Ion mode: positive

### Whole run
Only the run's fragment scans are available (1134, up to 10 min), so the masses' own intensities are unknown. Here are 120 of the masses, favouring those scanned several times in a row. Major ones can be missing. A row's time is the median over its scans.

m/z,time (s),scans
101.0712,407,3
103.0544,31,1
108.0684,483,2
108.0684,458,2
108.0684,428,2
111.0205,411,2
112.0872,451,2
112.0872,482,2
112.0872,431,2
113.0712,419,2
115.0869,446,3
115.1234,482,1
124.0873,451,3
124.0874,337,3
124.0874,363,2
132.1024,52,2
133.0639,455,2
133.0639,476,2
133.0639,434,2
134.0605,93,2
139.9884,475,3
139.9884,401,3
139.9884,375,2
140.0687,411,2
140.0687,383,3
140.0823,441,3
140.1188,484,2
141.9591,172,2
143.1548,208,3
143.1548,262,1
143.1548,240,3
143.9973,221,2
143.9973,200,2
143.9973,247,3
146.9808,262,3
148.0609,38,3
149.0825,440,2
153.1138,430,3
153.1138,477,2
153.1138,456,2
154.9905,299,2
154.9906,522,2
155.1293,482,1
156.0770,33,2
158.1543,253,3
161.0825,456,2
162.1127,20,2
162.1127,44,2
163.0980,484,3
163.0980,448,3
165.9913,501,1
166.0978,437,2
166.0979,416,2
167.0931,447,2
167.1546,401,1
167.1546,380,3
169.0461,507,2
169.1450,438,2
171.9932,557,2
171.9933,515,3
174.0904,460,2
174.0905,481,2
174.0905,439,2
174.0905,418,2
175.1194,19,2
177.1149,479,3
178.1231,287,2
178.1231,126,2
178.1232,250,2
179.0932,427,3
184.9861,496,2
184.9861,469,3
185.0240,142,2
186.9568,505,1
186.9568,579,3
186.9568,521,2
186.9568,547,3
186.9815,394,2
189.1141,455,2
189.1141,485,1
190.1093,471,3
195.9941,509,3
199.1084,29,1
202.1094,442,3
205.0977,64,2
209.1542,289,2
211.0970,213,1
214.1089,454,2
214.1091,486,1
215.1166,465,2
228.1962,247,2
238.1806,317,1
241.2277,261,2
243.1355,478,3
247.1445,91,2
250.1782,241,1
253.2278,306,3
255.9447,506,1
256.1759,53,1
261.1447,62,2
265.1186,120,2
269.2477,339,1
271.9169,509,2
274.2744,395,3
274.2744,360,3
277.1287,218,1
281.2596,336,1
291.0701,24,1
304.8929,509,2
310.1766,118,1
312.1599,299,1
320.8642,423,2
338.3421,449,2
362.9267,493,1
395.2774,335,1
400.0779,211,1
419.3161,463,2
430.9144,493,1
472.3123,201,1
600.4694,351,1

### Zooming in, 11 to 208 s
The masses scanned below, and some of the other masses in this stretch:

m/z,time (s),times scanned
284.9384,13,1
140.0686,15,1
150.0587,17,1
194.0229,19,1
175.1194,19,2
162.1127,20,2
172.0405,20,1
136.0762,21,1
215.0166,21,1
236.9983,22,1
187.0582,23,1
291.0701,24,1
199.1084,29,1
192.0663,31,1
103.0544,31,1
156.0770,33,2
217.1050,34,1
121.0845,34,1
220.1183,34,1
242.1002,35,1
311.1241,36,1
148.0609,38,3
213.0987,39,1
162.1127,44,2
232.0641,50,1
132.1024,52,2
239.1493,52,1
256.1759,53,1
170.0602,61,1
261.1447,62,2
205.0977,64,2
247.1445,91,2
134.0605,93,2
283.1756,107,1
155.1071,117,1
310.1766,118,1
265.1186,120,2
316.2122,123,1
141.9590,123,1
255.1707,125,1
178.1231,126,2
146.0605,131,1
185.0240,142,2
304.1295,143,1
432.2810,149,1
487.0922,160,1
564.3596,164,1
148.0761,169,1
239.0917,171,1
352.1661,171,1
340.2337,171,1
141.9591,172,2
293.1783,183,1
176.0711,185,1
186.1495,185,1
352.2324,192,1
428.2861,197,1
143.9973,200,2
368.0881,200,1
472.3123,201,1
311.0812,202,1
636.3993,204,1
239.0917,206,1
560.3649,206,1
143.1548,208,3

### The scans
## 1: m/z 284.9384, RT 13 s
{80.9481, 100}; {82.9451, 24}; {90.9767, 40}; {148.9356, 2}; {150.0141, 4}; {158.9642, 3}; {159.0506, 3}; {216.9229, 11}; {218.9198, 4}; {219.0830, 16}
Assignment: Likely inorganic or metal-containing ion. Confidence 0.80.

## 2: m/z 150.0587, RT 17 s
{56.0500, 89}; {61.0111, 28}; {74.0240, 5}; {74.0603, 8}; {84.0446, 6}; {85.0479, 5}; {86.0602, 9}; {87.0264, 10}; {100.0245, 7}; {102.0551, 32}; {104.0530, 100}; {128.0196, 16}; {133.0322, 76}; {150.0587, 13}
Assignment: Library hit: Methionine; C5H11NO2S; [M+H]+; CSCCC(N)C(=O)O.
Annotated peaks:
- m/z 150.0587 C5H12NO2S+ (precursor)
- m/z 133.0322 C5H9O2S+ (NH3 lost)
- m/z 104.0530 C4H10NS+ (CH2O2 lost)
- m/z 102.0551 C4H8NO2+ (CH4S lost)
- m/z 87.0264 C4H7S+ (CH5NO2 lost)
- m/z 84.0446 C4H6NO+
- m/z 74.0603 C3H8NO+ (C2H4OS lost)
- m/z 74.0240 C2H4NO2+ (C3H8S lost)
- m/z 61.0111 C2H5S+ (C3H7NO2 lost)
- m/z 56.0500 C3H6N+ (C2H6O2S lost)

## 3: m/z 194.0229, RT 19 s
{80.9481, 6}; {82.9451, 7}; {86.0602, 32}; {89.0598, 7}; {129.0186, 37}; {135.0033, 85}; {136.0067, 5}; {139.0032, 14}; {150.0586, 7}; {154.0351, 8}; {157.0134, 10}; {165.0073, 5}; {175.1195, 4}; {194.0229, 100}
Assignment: Appears at about the same time as scan 2, and the two masses fit one molecule, C5H11NO2S, as [M+H]+ there and [M+2Na-H]+ here. Without that clue: Small ions: 129.0186 C5H5O4+, 89.0598 C4H9O2+, 86.0602 C4H8NO+. No formula scored well. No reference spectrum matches.

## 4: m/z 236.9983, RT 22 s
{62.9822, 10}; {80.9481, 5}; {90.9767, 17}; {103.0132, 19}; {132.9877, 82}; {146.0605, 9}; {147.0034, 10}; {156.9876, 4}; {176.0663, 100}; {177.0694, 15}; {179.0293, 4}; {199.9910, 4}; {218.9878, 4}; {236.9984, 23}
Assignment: Tentative composition C9H10KO3S+. Another ion of the same compound would help confirm this. Some main peaks are unassigned, so the spectrum may be mixed.

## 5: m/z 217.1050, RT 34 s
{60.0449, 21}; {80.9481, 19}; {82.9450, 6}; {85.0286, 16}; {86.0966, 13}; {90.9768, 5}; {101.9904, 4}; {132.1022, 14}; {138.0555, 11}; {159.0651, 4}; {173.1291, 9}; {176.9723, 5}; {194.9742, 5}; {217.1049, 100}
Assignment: Small ions: 86.0966 C5H12N+, 60.0449 C2H6NO+. No formula scored well. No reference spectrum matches.

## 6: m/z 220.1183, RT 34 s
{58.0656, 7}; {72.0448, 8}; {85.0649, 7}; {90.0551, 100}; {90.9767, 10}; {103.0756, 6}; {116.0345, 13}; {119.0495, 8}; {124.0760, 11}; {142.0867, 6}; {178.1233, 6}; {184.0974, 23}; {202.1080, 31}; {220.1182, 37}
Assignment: Putatively pantothenic acid (C9H17NO5, [M+H]+): CC(C)(CO)C(O)C(=O)NCCC(=O)O.
Annotated peaks:
- m/z 220.1182 C9H18NO5+ (precursor)
- m/z 202.1080 C9H16NO4+ (H2O lost)
- m/z 184.0974 C9H14NO3+ (2 H2O lost)
- m/z 142.0867 C7H12NO2+ (C2H6O3 lost)
- m/z 124.0760 C7H10NO+
- m/z 116.0345 C4H6NO3+ (C5H12O2 lost)
- m/z 103.0756 C5H11O2+ (C4H7NO3 lost)
- m/z 90.0551 C3H8NO2+ (C6H10O3 lost)
- m/z 85.0649 C5H9O+ (C4H9NO4 lost)
- m/z 72.0448 C3H6NO+ (C6H12O4 lost)

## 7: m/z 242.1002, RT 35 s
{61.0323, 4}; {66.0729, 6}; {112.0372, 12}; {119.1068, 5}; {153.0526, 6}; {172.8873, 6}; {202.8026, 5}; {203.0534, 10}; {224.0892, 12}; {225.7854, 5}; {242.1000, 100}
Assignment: Elutes with scan 6, and together they fit one molecule, C9H17NO5, as [M+H]+ there and [M+Na]+ here. [M+Na]+ of C9H17NO5; best candidate, uncertain: pantothenic acid, CC(C)(CO)C(O)C(=O)NCCC(=O)O.

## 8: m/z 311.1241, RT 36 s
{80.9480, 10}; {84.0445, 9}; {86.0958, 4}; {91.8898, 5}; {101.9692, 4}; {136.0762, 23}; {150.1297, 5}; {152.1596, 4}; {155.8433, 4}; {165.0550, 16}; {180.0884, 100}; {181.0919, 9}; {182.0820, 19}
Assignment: Composition C14H19N2O6+; not identified further. This scan alone may not settle the call.

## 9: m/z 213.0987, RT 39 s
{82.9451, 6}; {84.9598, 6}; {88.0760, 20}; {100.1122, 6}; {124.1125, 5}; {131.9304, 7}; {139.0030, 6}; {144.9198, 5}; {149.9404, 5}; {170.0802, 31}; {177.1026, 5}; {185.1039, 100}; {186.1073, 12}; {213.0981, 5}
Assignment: [M+H]+ of C8H12N4O3; best candidate, uncertain: CN(C=O)c1c(N)n(C)c(=O)n(C)c1=O. Confidence 0.65.
Chance of each structure for C8H12N4O3 [M+H]+:
- CN(C=O)c1c(N)n(C)c(=O)n(C)c1=O (0.65)
- something else (0.35)
Annotated peaks:
- m/z 213.0981 C8H13N4O3+ (precursor)
- m/z 185.1039 C7H13N4O2+ (CO lost)
- m/z 170.0802 C6H10N4O2+•
- m/z 88.0760 C4H10NO+ (C4H3N3O2 lost)

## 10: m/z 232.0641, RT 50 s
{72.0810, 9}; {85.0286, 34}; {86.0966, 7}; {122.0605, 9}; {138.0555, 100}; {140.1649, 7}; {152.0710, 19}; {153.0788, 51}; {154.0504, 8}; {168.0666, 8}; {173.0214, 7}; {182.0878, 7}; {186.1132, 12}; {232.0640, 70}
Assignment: [M+H]+ of C9H13NO4S; best candidate, uncertain: 3,4-dimethoxy-2-(methylsulfonylmethyl)pyridine, COc1ccnc(CS(C)(=O)=O)c1OC. Confidence 0.53.
Chance of each structure for C9H13NO4S [M+H]+:
- 3,4-dimethoxy-2-(methylsulfonylmethyl)pyridine, COc1ccnc(CS(C)(=O)=O)c1OC (0.53)
- something else (0.47)
Annotated peaks:
- m/z 232.0640 C9H14NO4S+ (precursor)
- m/z 168.0666 C8H10NO3+ (CH4OS lost)
- m/z 154.0504 C7H8NO3+ (C2H6OS lost)
- m/z 153.0788 C8H11NO2+•
- m/z 152.0710 C8H10NO2+ (CH4O2S lost)
- m/z 138.0555 C7H8NO2+ (C2H6O2S lost)
- m/z 122.0605 C7H8NO+ (C2H6O3S lost)
- m/z 86.0966 C5H12N+ (C4H2O4S lost)
- m/z 85.0286 C4H5O2+ (C5H9NO2S lost)
- m/z 72.0810 C4H10N+ (C5H4O4S lost)

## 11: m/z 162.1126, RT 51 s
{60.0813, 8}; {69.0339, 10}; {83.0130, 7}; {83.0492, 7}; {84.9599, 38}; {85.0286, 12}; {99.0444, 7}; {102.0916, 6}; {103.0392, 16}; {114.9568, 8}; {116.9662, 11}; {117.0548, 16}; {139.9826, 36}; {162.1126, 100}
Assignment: Composition C7H16NO3+; not identified further.

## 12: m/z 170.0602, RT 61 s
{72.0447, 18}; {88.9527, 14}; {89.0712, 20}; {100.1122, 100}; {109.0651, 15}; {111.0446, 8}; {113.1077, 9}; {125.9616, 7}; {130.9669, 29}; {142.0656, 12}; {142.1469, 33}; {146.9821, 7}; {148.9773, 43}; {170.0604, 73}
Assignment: Composition C11H8NO+; not identified further. Possibly formed in the source. Some main peaks are unassigned, so the spectrum may be mixed.

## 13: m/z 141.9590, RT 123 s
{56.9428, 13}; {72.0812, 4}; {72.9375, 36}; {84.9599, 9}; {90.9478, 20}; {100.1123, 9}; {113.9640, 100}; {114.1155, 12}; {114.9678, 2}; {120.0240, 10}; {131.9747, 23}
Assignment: Likely inorganic or metal-containing ion. Confidence 0.80.

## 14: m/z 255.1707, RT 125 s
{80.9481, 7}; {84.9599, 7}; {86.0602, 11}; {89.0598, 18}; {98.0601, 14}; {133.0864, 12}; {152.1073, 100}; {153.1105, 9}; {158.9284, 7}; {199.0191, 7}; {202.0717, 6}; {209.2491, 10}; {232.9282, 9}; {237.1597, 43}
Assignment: Likely formula C13H22N2O3 ([M+H]+, ion C13H23N2O3+). Confidence 0.83.
Annotated peaks:
- m/z 237.1597 C13H21N2O2+ (H2O lost)
- m/z 152.1073 C9H14NO+ (C4H9NO2 lost)
- m/z 98.0601 C5H8NO+ (C8H15NO2 lost)
- m/z 86.0602 C4H8NO+ (C9H15NO2 lost)

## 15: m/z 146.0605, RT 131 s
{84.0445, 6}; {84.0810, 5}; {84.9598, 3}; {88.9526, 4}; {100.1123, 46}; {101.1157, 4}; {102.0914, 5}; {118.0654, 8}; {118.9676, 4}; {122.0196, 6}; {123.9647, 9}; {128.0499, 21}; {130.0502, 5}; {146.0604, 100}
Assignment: Composition C9H8NO+; not identified further.

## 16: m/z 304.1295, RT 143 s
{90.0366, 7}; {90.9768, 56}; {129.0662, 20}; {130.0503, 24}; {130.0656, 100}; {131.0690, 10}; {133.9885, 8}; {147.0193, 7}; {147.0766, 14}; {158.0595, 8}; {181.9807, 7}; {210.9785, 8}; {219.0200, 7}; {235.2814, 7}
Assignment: [M+H]+ of C15H17N3O4, probably indol-3-ylacetylglutamine, NC(=O)CCC(NC(=O)Cc1c[nH]c2ccccc12)C(=O)O. Confidence 0.70.
Chance of each structure for C15H17N3O4 [M+H]+:
- indol-3-ylacetylglutamine, NC(=O)CCC(NC(=O)Cc1c[nH]c2ccccc12)C(=O)O (0.70)
- something else (0.30)
Annotated peaks:
- m/z 158.0595 C10H8NO+ (C5H10N2O3 lost)
- m/z 147.0766 C5H11N2O3+ (C10H7NO lost)
- m/z 130.0656 C9H8N+ indolylmethyl (quinolinium)
- m/z 130.0503 C5H8NO3+ (C10H10N2O lost)
- m/z 129.0662 C5H9N2O2+ (C10H9NO2 lost)

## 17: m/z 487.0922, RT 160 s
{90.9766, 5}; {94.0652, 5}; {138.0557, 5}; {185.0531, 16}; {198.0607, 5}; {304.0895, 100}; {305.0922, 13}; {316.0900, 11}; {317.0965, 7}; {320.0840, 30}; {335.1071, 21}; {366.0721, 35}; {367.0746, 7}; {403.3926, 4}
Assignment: Small ions: 138.0557 C7H8NO2+. No formula scored well. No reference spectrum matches.

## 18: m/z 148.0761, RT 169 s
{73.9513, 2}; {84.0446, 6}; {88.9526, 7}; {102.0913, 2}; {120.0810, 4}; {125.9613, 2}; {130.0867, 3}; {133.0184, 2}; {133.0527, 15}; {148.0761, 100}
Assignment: Likely formula C9H9NO ([M+H]+, ion C9H10NO+). Confidence 0.79.
Annotated peaks:
- m/z 148.0761 C9H10NO+ (precursor)
- m/z 133.0527 C8H7NO+•
- m/z 120.0810 C8H10N+ (CO lost)
- m/z 84.0446 C4H6NO+ (C5H4 lost)

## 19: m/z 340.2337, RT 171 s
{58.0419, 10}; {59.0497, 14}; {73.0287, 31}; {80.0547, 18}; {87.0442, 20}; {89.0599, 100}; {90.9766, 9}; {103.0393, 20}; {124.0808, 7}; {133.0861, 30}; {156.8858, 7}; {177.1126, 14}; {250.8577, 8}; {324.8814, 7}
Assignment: Likely formula C15H30O7 ([M+NH4]+, ion C15H34NO7+). Confidence 0.85.
Annotated peaks:
- m/z 177.1126 C8H17O4+ (C7H17NO3 lost)
- m/z 133.0861 C6H13O3+
- m/z 103.0393 C4H7O3+
- m/z 89.0599 C4H9O2+
- m/z 87.0442 C4H7O2+
- m/z 73.0287 C3H5O2+
- m/z 59.0497 C3H7O+

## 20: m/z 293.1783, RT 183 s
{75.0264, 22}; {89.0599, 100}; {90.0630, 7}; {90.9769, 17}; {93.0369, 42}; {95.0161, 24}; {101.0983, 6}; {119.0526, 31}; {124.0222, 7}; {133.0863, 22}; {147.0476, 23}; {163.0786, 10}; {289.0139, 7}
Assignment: Formula candidates: C14H29O4S+, score 0.77. If right, neutral C14H28O4S, [M+H]+. Under C14H29O4S+: fragment formulas: 163.0786 C7H15O2S+, 147.0476 C6H11O2S+, 119.0526 C5H11OS+, 95.0161 C2H7O2S+, 93.0369 C3H9OS+, 75.0264 C3H7S+. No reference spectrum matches.

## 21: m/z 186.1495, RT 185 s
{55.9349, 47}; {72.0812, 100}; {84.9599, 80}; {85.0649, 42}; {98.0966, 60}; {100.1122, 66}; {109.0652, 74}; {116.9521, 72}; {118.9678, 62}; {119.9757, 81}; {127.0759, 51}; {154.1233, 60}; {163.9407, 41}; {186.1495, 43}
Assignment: Likely formula C10H19NO2 ([M+H]+, ion C10H20NO2+).

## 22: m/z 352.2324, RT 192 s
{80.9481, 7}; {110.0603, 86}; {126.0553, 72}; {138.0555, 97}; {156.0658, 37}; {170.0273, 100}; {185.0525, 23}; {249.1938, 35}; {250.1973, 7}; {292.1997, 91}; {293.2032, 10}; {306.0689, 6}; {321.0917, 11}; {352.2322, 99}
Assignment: Small ions: 138.0555 C7H8NO2+, 126.0553 C6H8NO2+, 110.0603 C6H8NO+. No formula scored well. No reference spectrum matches.

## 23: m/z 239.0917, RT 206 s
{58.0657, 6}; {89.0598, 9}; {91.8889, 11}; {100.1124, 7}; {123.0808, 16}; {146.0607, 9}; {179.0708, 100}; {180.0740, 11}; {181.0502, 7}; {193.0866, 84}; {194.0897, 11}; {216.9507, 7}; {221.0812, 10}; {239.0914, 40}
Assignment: Likely formula C12H14O5 ([M+H]+, ion C12H15O5+). This scan alone may not settle the call. Confidence 0.91.
Chance of each structure for C12H14O5 [M+H]+:
- 3-(4-methoxyphenyl)pentanedioic acid, COc1ccc(C(CC(=O)O)CC(=O)O)cc1 (0.05)
- 3,4-dimethyl-5-carboxyethyl-2-furanacrylic acid, Cc1c(C=CC(=O)O)oc(CCC(=O)O)c1C (0.05)
- 3-carboxy-4-methyl-5-propylene-2-furanpropanoic acid, CC=Cc1oc(CCC(=O)O)c(C(=O)O)c1C (0.04)
- something else (0.86)
Annotated peaks:
- m/z 239.0914 C12H15O5+ (precursor)
- m/z 221.0812 C12H13O4+ (H2O lost)
- m/z 193.0866 C11H13O3+ (CH2O2 lost)
- m/z 181.0502 C9H9O4+ (C3H6O lost)
- m/z 179.0708 C10H11O3+ (C2H4O2 lost)
- m/z 123.0808 C8H11O+ (C4H4O4 lost)
- m/z 89.0598 C4H9O2+ (C8H6O3 lost)

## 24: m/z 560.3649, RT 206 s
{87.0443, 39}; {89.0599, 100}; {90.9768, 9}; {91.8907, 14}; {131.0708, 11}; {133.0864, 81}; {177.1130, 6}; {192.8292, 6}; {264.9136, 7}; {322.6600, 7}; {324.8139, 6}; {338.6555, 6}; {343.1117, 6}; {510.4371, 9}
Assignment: Likely formula C25H50O12 ([M+NH4]+, ion C25H54NO12+). This scan alone may not settle the call. Confidence 0.89.
Chance of each structure for C25H50O12 [M+NH4]+:
- COC(=O)CCOCCOCCOCCOCCOCCOCCOCCOCCOCCOC(C)C (0.11)
- CC(C)(C)OC(=O)CCOCCOCCOCCOCCOCCOCCOCCOCCOCCO (0.10)
- C=CCOCCOCCOCCOCCOCCOCCOCCOCCOCCOCCOCCO (0.08)
- OCCOCCOCCOCCOCCOCCOCCOCCOCCOCCOC1CCCCO1 (0.03)
- something else (0.68)
Annotated peaks:
- m/z 177.1130 C8H17O4+
- m/z 133.0864 C6H13O3+
- m/z 131.0708 C6H11O3+
- m/z 89.0599 C4H9O2+
- m/z 87.0443 C4H7O2+

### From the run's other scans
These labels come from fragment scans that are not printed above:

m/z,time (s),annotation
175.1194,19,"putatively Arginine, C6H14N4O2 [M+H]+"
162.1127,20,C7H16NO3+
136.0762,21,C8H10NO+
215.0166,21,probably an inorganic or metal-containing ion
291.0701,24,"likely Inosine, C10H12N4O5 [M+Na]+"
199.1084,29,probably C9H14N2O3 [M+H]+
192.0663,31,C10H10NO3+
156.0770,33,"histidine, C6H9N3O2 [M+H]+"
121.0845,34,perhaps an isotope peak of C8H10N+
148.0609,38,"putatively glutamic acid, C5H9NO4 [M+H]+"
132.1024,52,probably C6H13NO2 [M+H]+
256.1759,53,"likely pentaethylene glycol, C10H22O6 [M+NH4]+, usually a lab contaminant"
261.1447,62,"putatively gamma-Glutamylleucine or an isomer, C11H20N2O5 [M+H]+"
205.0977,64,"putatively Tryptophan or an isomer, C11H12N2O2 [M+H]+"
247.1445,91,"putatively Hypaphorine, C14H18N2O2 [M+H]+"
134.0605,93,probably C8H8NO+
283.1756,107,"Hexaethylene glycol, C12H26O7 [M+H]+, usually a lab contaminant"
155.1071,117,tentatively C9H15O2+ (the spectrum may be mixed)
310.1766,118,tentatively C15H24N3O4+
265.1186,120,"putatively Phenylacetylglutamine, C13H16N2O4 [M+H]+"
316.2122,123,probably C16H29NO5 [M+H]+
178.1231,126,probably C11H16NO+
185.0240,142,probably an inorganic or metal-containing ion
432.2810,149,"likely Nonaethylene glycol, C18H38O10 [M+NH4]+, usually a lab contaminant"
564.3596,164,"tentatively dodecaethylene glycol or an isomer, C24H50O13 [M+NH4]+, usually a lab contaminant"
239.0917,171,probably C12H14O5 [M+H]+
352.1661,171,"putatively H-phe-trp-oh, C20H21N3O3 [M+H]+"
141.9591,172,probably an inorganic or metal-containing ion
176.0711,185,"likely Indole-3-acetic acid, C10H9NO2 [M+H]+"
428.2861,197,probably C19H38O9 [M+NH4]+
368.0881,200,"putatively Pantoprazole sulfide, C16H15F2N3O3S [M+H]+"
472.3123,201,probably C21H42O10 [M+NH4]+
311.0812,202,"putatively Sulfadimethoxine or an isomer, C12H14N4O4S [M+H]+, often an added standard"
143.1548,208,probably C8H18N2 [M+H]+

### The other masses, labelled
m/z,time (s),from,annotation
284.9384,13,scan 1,probably an inorganic or metal-containing ion
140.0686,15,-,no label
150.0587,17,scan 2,"putatively Methionine, C5H11NO2S [M+H]+"
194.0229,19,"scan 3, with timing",probably [M+2Na-H]+ of the molecule that gives 150.0587 (putatively Methionine)
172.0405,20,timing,probably [M+Na]+ of the molecule that gives 150.0587 (putatively Methionine)
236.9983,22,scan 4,tentatively C9H10KO3S+ (the spectrum may be mixed)
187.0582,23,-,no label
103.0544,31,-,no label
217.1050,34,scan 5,no label
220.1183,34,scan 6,"putatively pantothenic acid, C9H17NO5 [M+H]+"
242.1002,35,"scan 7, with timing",probably [M+Na]+ of the molecule that gives 220.1183 (putatively pantothenic acid)
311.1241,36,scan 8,probably C14H19N2O6+
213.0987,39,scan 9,"tentatively CN(C=O)c1c(N)n(C)c(=O)n(C)c1=O, C8H12N4O3 [M+H]+"
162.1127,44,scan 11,probably C7H16NO3+
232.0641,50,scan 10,"tentatively 3,4-dimethoxy-2-(methylsulfonylmethyl)pyridine, C9H13NO4S [M+H]+"
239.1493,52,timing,"probably [M+H]+ of the molecule that gives 256.1759 (likely pentaethylene glycol), usually a lab contaminant"
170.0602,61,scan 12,probably C11H8NO+ (the spectrum may be mixed)
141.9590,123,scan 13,probably an inorganic or metal-containing ion
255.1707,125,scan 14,probably C13H22N2O3 [M+H]+
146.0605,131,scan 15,probably C9H8NO+
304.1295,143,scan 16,"likely indol-3-ylacetylglutamine, C15H17N3O4 [M+H]+"
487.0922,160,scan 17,no label
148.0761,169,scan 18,probably C9H9NO [M+H]+
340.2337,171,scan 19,probably C15H30O7 [M+NH4]+
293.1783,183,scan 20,no label
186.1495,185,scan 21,probably C10H19NO2 [M+H]+
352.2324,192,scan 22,no label
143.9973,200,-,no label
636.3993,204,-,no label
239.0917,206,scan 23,probably C12H14O5 [M+H]+
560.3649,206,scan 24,probably C25H50O12 [M+NH4]+

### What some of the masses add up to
- At 17 s, 3 masses probably come from one molecule, putatively Methionine (C5H11NO2S): 150.0587 [M+H]+, 172.0405 [M+Na]+ and 194.0229 [M+2Na-H]+.
- At 34 s, 2 masses probably come from one molecule, putatively pantothenic acid (C9H17NO5): 220.1183 [M+H]+ and 242.1002 [M+Na]+.
- At 53 s, 2 masses probably come from one molecule, likely pentaethylene glycol (C10H22O6), usually a lab contaminant: 256.1759 [M+NH4]+ and 239.1493 [M+H]+.